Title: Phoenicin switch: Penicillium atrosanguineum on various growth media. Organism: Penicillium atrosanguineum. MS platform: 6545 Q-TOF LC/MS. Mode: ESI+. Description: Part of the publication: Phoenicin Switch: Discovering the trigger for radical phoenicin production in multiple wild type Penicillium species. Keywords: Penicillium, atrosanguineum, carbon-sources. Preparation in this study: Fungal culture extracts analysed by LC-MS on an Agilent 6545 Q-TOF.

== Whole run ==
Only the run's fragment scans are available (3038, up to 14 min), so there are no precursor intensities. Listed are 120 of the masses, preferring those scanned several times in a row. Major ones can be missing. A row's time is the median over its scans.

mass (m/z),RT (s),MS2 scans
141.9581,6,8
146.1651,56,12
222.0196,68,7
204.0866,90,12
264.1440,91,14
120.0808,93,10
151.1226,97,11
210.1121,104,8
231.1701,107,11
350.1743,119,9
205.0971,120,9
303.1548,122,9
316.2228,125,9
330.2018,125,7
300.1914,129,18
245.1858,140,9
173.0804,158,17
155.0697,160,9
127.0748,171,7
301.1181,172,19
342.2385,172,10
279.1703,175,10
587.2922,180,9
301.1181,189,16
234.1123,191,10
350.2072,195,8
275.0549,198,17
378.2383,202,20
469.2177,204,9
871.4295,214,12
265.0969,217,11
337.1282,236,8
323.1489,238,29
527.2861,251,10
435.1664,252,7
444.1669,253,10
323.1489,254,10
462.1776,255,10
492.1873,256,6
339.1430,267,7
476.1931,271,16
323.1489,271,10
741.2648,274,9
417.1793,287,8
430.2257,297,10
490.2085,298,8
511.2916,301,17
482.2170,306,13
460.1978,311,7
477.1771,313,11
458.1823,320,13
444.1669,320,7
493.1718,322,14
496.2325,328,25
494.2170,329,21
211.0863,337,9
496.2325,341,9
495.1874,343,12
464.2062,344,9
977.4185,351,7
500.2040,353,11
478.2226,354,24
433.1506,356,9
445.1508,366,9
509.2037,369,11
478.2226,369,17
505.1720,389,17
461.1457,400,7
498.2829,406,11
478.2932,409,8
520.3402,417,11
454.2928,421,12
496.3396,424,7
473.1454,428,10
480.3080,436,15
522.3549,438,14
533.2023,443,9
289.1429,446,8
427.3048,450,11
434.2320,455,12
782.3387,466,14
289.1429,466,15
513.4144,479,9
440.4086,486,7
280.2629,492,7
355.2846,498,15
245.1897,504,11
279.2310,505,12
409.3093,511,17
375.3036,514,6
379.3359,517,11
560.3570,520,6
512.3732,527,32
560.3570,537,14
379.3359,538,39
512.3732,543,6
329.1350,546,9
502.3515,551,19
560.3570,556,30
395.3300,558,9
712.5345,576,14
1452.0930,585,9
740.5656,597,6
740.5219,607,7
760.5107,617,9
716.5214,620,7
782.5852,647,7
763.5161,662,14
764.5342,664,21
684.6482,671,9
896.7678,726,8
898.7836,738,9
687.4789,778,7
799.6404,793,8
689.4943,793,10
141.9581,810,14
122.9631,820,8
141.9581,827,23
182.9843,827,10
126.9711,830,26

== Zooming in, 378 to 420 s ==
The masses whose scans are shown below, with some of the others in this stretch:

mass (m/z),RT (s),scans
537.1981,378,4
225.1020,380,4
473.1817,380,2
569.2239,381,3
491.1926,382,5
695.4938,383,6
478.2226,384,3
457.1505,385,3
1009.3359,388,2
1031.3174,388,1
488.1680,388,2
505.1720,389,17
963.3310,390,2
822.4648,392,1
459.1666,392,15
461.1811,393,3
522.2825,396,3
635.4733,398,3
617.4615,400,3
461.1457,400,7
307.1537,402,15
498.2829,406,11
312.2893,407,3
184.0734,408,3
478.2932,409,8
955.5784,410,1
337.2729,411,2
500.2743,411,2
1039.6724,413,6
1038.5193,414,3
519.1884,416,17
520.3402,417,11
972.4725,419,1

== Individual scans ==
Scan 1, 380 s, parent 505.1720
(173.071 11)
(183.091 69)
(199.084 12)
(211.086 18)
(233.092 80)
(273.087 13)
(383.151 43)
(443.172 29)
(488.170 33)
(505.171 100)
Ion C26H25N4O7+, likely [M+H]+ of C26H24N4O7; structure open. (p = 0.95). Class: Carboxylic acids and derivatives.
Annotated peaks:
505.171: C26H25N4O7+ precursor
488.170: C26H24N4O6+•
443.172: C25H23N4O4+ loss of CH2O3
383.151: C23H19N4O2+ loss of C3H6O5
273.087: C14H13N2O4+
233.092: C12H13N2O3+
211.086: C13H11N2O+
199.084: C9H13NO4+•
183.091: C12H11N2+
173.071: C10H9N2O+
Chance of each structure for C26H24N4O7 [M+H]+:
0.17 Tryptoquialanine B, CC(=O)OC(C)c1nc2ccccc2c(=O)n1C1CC2(OC1=O)c1ccccc1N1C(=O)C(C)N(O)C12
0.83 none of these

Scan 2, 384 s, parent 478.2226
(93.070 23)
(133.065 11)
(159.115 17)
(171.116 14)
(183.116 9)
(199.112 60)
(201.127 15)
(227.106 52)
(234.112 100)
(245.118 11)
Ion formula probably C28H32NO6+. (p = 0.72).
Annotated peaks:
245.118: C15H17O3+
234.112: C13H16NO3+
227.106: C15H15O2+
201.127: C14H17O+
199.112: C14H15O+
183.116: C14H15+
171.116: C13H15+
133.065: C9H9O+
93.070: C7H9+

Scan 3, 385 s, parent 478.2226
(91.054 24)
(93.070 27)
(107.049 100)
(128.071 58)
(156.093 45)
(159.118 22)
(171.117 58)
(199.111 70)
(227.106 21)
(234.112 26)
Ion formula probably C28H32NO6+. A better scan would help confirm this. (p = 0.71).
Annotated peaks:
234.112: C13H16NO3+
227.106: C15H15O2+
199.111: C14H15O+
171.117: C13H15+
156.093: C12H12+•
128.071: C6H10NO2+
107.049: C7H7O+
93.070: C7H9+
91.054: C7H7+

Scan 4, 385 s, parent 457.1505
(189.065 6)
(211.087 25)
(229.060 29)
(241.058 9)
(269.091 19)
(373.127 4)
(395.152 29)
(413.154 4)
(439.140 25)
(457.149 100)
Ion formula probably C25H21N4O5+. (p = 0.80).
Annotated peaks:
457.149: C25H21N4O5+ precursor
439.140: C25H19N4O4+ loss of H2O
269.091: C15H13N2O3+ loss of C10H8N2O2
229.060: C12H9N2O3+
211.087: C13H11N2O+
189.065: C10H9N2O2+

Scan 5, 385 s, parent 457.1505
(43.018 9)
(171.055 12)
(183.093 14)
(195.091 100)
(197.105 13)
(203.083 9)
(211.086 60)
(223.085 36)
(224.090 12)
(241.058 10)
Ion C25H21N4O5+, likely [M+H]+ of C25H20N4O5; structure open. (p = 0.76).
Annotated peaks:
211.086: C13H11N2O+
195.091: C13H11N2+
171.055: C10H7N2O+
43.018: C2H3O+
Chance of each structure for C25H20N4O5 [M+H]+:
0.39 Tryptoquivaline K, CC(=O)N1C2N(C(=O)C13CC3)c1ccccc1C21CC(n2cnc3ccccc3c2=O)C(=O)O1
0.61 none of these

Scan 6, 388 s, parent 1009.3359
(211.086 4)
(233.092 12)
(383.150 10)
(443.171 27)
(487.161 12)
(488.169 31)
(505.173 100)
Comes out with scan 1, and the two masses fit one molecule, C26H24N4O7, as [M+H]+ there and [2M+H]+ here. That would make the ion C52H49N8O14+.
Annotated peaks:
488.169: C28H26NO7+
383.150: C23H19N4O2+
233.092: C12H13N2O3+
211.086: C13H11N2O+

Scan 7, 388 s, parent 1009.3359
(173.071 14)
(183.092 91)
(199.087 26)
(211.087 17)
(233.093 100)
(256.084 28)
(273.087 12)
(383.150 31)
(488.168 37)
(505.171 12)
Comes out with scan 1, and together they fit one molecule, C26H24N4O7, as [M+H]+ there and [2M+H]+ here. The ion is then C52H49N8O14+.
Annotated peaks:
488.168: C24H22N7O5+
383.150: C23H19N4O2+
256.084: C14H12N2O3+•
233.093: C12H13N2O3+
211.087: C13H11N2O+
199.087: C12H11N2O+
183.092: C12H11N2+
173.071: C10H9N2O+

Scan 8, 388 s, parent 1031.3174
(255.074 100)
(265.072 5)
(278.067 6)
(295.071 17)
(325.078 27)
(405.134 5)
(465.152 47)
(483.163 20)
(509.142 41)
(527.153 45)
Elutes with scan 1, and together they fit one molecule, C26H24N4O7, as [M+H]+ there and [2M+Na]+ here. So this ion is probably C52H48N8NaO14+.
Annotated peaks:
278.067: C14H8N5O2+
265.072: C14H9N4O2+

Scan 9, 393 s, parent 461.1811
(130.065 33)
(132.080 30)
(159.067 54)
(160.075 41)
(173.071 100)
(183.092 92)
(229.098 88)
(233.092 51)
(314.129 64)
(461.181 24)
Ion formula probably C25H25N4O5+. (p = 0.69).
Annotated peaks:
461.181: C25H25N4O5+ precursor
314.129: C20H16N3O+ loss of C5H9NO4
233.092: C12H13N2O3+
229.098: C13H13N2O2+
183.092: C12H11N2+
173.071: C10H9N2O+
160.075: C10H10NO+
159.067: C10H9NO+•
132.080: C9H10N+
130.065: C9H8N+
Chance of each structure for C25H24N4O5 [M+H]+:
0.15 CC(=O)OC(C)c1nc2ccccc2c(=O)n1C1CC2(OC1=O)c1cccnc1N1CCCC12 (in silico)
0.85 none of these

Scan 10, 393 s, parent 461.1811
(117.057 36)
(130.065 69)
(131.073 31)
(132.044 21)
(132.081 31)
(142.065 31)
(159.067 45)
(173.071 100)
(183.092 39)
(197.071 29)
Small ions: 142.065 C10H8N+, 132.081 C9H10N+, 132.044 C8H6NO+, 130.065 C9H8N+.

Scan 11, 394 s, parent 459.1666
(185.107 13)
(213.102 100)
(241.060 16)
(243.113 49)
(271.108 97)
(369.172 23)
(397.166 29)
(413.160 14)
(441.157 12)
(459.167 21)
Ion formula C25H23N4O5+; adduct and structure open. (p = 0.99). Class: Carboxylic acids and derivatives.
Annotated peaks:
459.167: C25H23N4O5+ precursor
441.157: C25H21N4O4+ loss of H2O
413.160: C24H21N4O3+ loss of CH2O2
397.166: C24H21N4O2+ loss of CH2O3
369.172: C23H21N4O+ loss of C2H2O4
271.108: C15H15N2O3+ loss of C10H8N2O2
243.113: C14H15N2O2+
241.060: C13H9N2O3+
213.102: C13H13N2O+
185.107: C12H13N2+
Chance of each structure:
0.08 CC(=O)c1nc2ccccc2c(=O)n1C1CC2(OC1=O)c1ccccc1N1C(=O)C(C)(C)NC12 as [M+H]+
0.04 CC(=O)c1nc2ccccc2c(=O)n1C(CC1(O)c2ccccc2N2C(=O)C(C)(C)NC21)C(=O)O as [M+H-H2O]+
0.88 none of these

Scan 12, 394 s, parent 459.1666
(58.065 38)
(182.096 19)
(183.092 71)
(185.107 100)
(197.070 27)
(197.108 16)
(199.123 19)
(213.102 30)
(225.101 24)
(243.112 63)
Ion C25H23N4O5+, likely [M+H]+ of C25H22N4O5; structure open. (p = 0.73).
Annotated peaks:
243.112: C14H15N2O2+
213.102: C13H13N2O+
199.123: C13H15N2+
197.070: C12H9N2O+
185.107: C12H13N2+
183.092: C12H11N2+
182.096: C13H12N+
58.065: C3H8N+
Chance of each structure:
0.14 CC(=O)c1nc2ccccc2c(=O)n1C1CC2(OC1=O)c1ccccc1N1C(=O)C(C)(C)NC12 as [M+H]+
0.05 CC(=O)N1C2N(C(=O)C1(C)C)c1ccccc1C21CC(n2cnc3ccccc3c2=O)C(=O)O1 as [M+H]+ (in silico)
0.04 CC(=O)c1nc2ccccc2c(=O)n1C(CC1(O)c2ccccc2N2C(=O)C(C)(C)NC21)C(=O)O as [M+H-H2O]+
0.77 none of these

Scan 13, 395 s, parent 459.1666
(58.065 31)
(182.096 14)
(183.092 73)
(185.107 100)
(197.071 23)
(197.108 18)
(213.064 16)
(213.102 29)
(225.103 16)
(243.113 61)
Ion C25H23N4O5+, likely [M+H]+ of C25H22N4O5; structure open. (p = 0.72).
Annotated peaks:
243.113: C14H15N2O2+
225.103: C14H13N2O+
213.102: C13H13N2O+
213.064: C9H11NO5+•
197.108: C13H13N2+
197.071: C12H9N2O+
185.107: C12H13N2+
183.092: C12H11N2+
182.096: C13H12N+
58.065: C3H8N+
Chance of each structure:
0.14 CC(=O)c1nc2ccccc2c(=O)n1C1CC2(OC1=O)c1ccccc1N1C(=O)C(C)(C)NC12 as [M+H]+
0.05 CC(=O)N1C2N(C(=O)C1(C)C)c1ccccc1C21CC(n2cnc3ccccc3c2=O)C(=O)O1 as [M+H]+ (in silico)
0.04 CC(=O)c1nc2ccccc2c(=O)n1C(CC1(O)c2ccccc2N2C(=O)C(C)(C)NC21)C(=O)O as [M+H-H2O]+
0.77 none of these

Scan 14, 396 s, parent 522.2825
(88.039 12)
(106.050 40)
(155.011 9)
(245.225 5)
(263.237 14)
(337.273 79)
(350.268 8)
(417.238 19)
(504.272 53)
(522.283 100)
Probably LPS 18:2, C24H44NO9P, as [M+H]+. (p = 0.82).
Annotated peaks:
522.283: C24H45NO9P+ precursor
504.272: C24H43NO8P+ loss of H2O
350.268: C21H36NO3+ loss of C3H9O6P
337.273: C21H37O3+ loss of C3H8NO6P
263.237: C18H31O+
155.011: C3H8O5P+
106.050: C3H8NO3+
88.039: C3H6NO2+

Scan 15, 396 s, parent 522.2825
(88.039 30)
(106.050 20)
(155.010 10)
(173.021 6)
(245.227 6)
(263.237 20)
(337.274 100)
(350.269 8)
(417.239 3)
A weak lead: LPS 18:2, C24H44NO9P, [M+H]+. (p = 0.56).
Annotated peaks:
350.269: C21H36NO3+ loss of C3H9O6P
337.274: C21H37O3+ loss of C3H8NO6P
263.237: C18H31O+
245.227: C18H29+
173.021: C3H10O6P+
155.010: C3H8O5P+
106.050: C3H8NO3+
88.039: C3H6NO2+

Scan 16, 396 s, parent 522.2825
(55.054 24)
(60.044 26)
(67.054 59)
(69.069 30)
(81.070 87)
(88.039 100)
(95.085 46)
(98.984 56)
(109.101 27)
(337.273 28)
A weak lead: LPS 18:2, C24H44NO9P, [M+H]+. (p = 0.58).
Annotated peaks:
337.273: C21H37O3+ loss of C3H8NO6P
109.101: C8H13+
98.984: H4O4P+
95.085: C7H11+
88.039: C3H6NO2+
81.070: C6H9+
69.069: C5H9+
67.054: C5H7+
60.044: C2H6NO+
55.054: C4H7+

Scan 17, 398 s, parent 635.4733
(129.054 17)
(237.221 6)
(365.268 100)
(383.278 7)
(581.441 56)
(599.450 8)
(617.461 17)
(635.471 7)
Mass differences fit 3 H2O to 581.441. Small ions: 129.054 C6H9O3+.

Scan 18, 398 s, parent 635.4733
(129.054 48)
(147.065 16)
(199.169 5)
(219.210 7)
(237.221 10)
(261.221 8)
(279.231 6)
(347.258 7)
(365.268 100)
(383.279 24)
Tentative formulas, best first: C35H63N4O6+ 0.46. Small ions: 129.054 C6H9O3+.

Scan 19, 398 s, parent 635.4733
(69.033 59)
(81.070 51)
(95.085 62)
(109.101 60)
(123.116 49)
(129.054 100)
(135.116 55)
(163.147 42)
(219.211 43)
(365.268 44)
Small ions: 129.054 C6H9O3+, 109.101 C8H13+, 95.085 C7H11+, 81.070 C6H9+, 69.033 C4H5O+.

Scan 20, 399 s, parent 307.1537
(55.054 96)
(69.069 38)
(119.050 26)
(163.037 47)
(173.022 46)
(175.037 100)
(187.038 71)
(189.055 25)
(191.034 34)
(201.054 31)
Ion C17H23O5+, likely [M+H]+ of C17H22O5; structure open. A better scan would help confirm this. (p = 0.87).
Annotated peaks:
191.034: C10H7O4+ loss of C7H16O
189.055: C11H9O3+ loss of C6H14O2
119.050: C8H7O+ loss of C9H16O4
69.069: C5H9+
55.054: C4H7+

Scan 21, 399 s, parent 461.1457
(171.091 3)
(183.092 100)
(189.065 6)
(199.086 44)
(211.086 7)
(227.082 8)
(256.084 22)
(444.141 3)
Ion C24H21N4O6+, likely [M+H]+ of C24H20N4O6; structure open. (p = 0.71). Class: Carboxylic acids and derivatives.
Annotated peaks:
256.084: C14H12N2O3+•
227.082: C13H11N2O2+
211.086: C13H11N2O+
199.086: C12H11N2O+
189.065: C10H9N2O2+
183.092: C12H11N2+
Chance of each structure for C24H20N4O6 [M+H]+:
0.14 CC(=O)c1nc2ccccc2c(=O)n1C1CC2(OC1=O)c1ccccc1N1C(=O)C(C)N(O)C12 (in silico)
0.05 CC(=O)ON1C(C)C(=O)N2c3ccccc3C3(CC(n4cnc5ccccc5c4=O)C(=O)O3)C21
0.81 none of these

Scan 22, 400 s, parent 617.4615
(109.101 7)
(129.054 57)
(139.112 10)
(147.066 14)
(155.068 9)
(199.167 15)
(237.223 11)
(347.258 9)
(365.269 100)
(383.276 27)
Small ions: 139.112 C9H15O+, 129.054 C6H9O3+, 109.101 C8H13+.

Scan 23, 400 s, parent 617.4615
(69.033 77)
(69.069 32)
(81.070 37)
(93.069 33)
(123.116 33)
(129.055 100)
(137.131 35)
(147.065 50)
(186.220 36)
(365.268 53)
Small ions: 147.065 C6H11O4+, 129.055 C6H9O3+, 123.116 C9H15+, 81.070 C6H9+.

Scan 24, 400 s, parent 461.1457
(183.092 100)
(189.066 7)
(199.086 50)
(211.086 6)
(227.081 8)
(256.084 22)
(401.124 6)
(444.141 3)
Ion C24H21N4O6+, likely [M+H]+ of C24H20N4O6; structure open. (p = 0.71). Class: Carboxylic acids and derivatives.
Annotated peaks:
401.124: C22H17N4O4+ loss of C2H4O2
256.084: C14H12N2O3+•
227.081: C13H11N2O2+
211.086: C13H11N2O+
199.086: C12H11N2O+
189.066: C10H9N2O2+
183.092: C12H11N2+
Chance of each structure for C24H20N4O6 [M+H]+:
0.14 CC(=O)c1nc2ccccc2c(=O)n1C1CC2(OC1=O)c1ccccc1N1C(=O)C(C)N(O)C12 (in silico)
0.05 CC(=O)ON1C(C)C(=O)N2c3ccccc3C3(CC(n4cnc5ccccc5c4=O)C(=O)O3)C21
0.81 none of these

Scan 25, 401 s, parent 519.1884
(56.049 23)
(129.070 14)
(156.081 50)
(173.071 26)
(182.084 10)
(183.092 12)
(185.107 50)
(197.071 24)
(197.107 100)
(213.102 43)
Reads as calcium adduct ion (CaC17H39N2O11S+). (p = 0.55)

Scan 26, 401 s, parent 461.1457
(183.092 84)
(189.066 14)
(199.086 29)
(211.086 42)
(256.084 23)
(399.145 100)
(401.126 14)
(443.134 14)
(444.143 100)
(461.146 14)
Ion C24H21N4O6+, likely [M+H]+ of C24H20N4O6; structure open. (p = 0.71). Class: Carboxylic acids and derivatives.
Annotated peaks:
461.146: C24H21N4O6+ precursor
444.143: C24H20N4O5+•
443.134: C24H19N4O5+ loss of H2O
399.145: C23H19N4O3+ loss of CH2O3
256.084: C14H12N2O3+•
211.086: C13H11N2O+
199.086: C12H11N2O+
189.066: C10H9N2O2+
183.092: C12H11N2+
Chance of each structure for C24H20N4O6 [M+H]+:
0.15 CC(=O)c1nc2ccccc2c(=O)n1C1CC2(OC1=O)c1ccccc1N1C(=O)C(C)N(O)C12 (in silico)
0.85 none of these

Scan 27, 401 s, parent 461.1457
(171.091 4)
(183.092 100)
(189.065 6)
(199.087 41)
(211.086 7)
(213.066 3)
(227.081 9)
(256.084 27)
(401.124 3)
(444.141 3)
Ion C24H21N4O6+, likely [M+H]+ of C24H20N4O6; structure open. (p = 0.71).
Annotated peaks:
256.084: C14H12N2O3+•
227.081: C13H11N2O2+
211.086: C13H11N2O+
199.087: C12H11N2O+
189.065: C10H9N2O2+
183.092: C12H11N2+
Chance of each structure for C24H20N4O6 [M+H]+:
0.14 CC(=O)c1nc2ccccc2c(=O)n1C1CC2(OC1=O)c1ccccc1N1C(=O)C(C)N(O)C12 (in silico)
0.05 CC(=O)ON1C(C)C(=O)N2c3ccccc3C3(CC(n4cnc5ccccc5c4=O)C(=O)O3)C21
0.81 none of these

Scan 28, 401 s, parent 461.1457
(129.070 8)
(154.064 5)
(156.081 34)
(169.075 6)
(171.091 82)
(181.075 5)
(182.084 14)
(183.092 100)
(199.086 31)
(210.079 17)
Ion C24H21N4O6+, likely [M+H]+ of C24H20N4O6; structure open. (p = 0.82). Class: Carboxylic acids and derivatives.
Annotated peaks:
210.079: C13H10N2O+•
199.086: C12H11N2O+
183.092: C12H11N2+
182.084: C12H10N2+•
181.075: C12H9N2+
171.091: C11H11N2+
169.075: C11H9N2+
156.081: C11H10N+
129.070: C10H9+
Chance of each structure for C24H20N4O6 [M+H]+:
0.12 CC(=O)ON1C(C)C(=O)N2c3ccccc3C3(CC(n4cnc5ccccc5c4=O)C(=O)O3)C21
0.05 CC(=O)c1nc2ccccc2c(=O)n1C1CC2(OC1=O)c1ccccc1N1C(=O)C(C)N(O)C12 (in silico)
0.83 none of these

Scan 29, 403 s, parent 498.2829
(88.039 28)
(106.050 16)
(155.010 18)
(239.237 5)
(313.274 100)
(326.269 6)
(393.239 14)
A weak lead: LPS 16:0, C22H44NO9P, [M+H]+. (p = 0.53).
Annotated peaks:
393.239: C19H38O6P+ loss of C3H7NO3
326.269: C19H36NO3+ loss of C3H9O6P
313.274: C19H37O3+ loss of C3H8NO6P
239.237: C16H31O+
155.010: C3H8O5P+
106.050: C3H8NO3+
88.039: C3H6NO2+

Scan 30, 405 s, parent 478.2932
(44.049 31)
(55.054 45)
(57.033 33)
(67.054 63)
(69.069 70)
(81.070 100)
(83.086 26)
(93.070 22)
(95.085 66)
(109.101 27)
Ion C23H45NO7P+, likely [M+H]+ of C23H44NO7P; structure open. (p = 0.89). Class: Glycerophospholipids.
Annotated peaks:
109.101: C8H13+
95.085: C7H11+
93.070: C7H9+
83.086: C6H11+
81.070: C6H9+
69.069: C5H9+
67.054: C5H7+
57.033: C3H5O+
55.054: C4H7+
44.049: C2H6N+

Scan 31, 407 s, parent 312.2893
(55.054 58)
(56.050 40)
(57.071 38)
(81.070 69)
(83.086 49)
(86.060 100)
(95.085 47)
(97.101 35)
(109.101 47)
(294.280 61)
A weak lead: SPB 19:2;O2, C19H37NO2, [M+H]+. (p = 0.85).
Annotated peaks:
294.280: C19H36NO+ loss of H2O
109.101: C8H13+
97.101: C7H13+
95.085: C7H11+
86.060: C4H8NO+
83.086: C6H11+
81.070: C6H9+
57.071: C4H9+
56.050: C3H6N+
55.054: C4H7+

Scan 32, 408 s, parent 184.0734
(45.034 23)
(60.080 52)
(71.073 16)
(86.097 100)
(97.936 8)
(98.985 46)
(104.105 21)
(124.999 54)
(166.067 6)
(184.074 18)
Ion formula C5H15NO4P+; adduct and structure open. Possibly formed in the source. (p = 1.00).
Annotated peaks:
184.074: C5H15NO4P+ precursor
124.999: C2H6O4P+ loss of C3H9N
98.985: H4O4P+ loss of C5H11N
86.097: C5H12N+ loss of H3PO4
60.080: C3H10N+ loss of C2H5O4P
45.034: C2H5O+ loss of C3H10NO3P

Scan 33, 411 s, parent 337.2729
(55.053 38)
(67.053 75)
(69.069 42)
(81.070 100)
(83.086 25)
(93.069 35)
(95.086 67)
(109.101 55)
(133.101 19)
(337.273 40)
Lipid MG 18:2 (C21H38O4, [M+H-H2O]+); chains and positions are not fixed. (p = 0.90).
Annotated peaks:
337.273: C21H37O3+ precursor
133.101: C10H13+
109.101: C8H13+
95.086: C7H11+
83.086: C6H11+
81.070: C6H9+
69.069: C5H9+
67.053: C5H7+
55.053: C4H7+

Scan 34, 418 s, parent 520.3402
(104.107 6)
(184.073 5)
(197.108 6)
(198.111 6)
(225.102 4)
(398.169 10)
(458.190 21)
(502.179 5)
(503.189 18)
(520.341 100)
Ion formula C26H51NO7P+; adduct and structure open. A better scan would help confirm this.

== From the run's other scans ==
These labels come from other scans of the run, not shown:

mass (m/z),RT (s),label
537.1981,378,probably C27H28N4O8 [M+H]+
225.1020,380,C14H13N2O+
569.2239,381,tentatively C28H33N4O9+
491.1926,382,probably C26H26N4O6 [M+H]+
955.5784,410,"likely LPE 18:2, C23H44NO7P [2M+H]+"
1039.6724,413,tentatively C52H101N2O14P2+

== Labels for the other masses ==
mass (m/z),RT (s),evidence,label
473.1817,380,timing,probably [M+H-H2O]+ of the molecule that gives 491.1926 (C26H26N4O6)
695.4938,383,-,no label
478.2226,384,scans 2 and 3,tentatively C28H32NO6+
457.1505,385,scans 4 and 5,probably C25H20N4O5 [M+H]+
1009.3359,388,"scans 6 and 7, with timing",probably [2M+H]+ of the molecule that gives 505.1720 (C26H24N4O7)
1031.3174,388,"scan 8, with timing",probably [2M+Na]+ of the molecule that gives 505.1720 (C26H24N4O7)
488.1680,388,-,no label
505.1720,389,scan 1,probably C26H24N4O7 [M+H]+
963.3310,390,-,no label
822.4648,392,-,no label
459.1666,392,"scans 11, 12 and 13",probably C25H22N4O5 [M+H]+
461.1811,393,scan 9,tentatively C25H25N4O5+
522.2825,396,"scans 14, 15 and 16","likely LPS 18:2, C24H44NO9P [M+H]+"
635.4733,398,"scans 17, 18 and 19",no label
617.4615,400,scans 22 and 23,no label
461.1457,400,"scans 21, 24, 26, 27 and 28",probably C24H20N4O6 [M+H]+
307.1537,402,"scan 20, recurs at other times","probably C17H22O5 [M+H]+ (perhaps background, or a peak's tail)"
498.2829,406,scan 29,"tentatively LPS 16:0, C22H44NO9P [M+H]+"
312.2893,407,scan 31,"tentatively SPB 19:2;O2, C19H37NO2 [M+H]+"
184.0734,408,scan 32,C5H15NO4P+
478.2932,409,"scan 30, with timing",probably [M+H]+ of the molecule that gives 955.5784 (likely LPE 18:2)
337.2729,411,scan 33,"MG 18:2, C21H38O4 [M+H-H2O]+"
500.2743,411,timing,probably [M+Na]+ of the molecule that gives 955.5784 (likely LPE 18:2)
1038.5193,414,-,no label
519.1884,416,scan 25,probably a calcium adduct ion
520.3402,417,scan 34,probably C26H51NO7P+
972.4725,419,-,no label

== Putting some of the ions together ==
- At 382 s, 2 masses probably come from one molecule, C26H26N4O6: 491.1926 [M+H]+ and 473.1817 [M+H-H2O]+.
- At 389 s, 3 masses probably come from one molecule, C26H24N4O7: 505.1720 [M+H]+, 1009.3359 [2M+H]+ and 1031.3174 [2M+Na]+.
- At 410 s, 3 masses probably come from one molecule, likely LPE 18:2 (C23H44NO7P): 955.5784 [2M+H]+, 478.2932 [M+H]+ and 500.2743 [M+Na]+.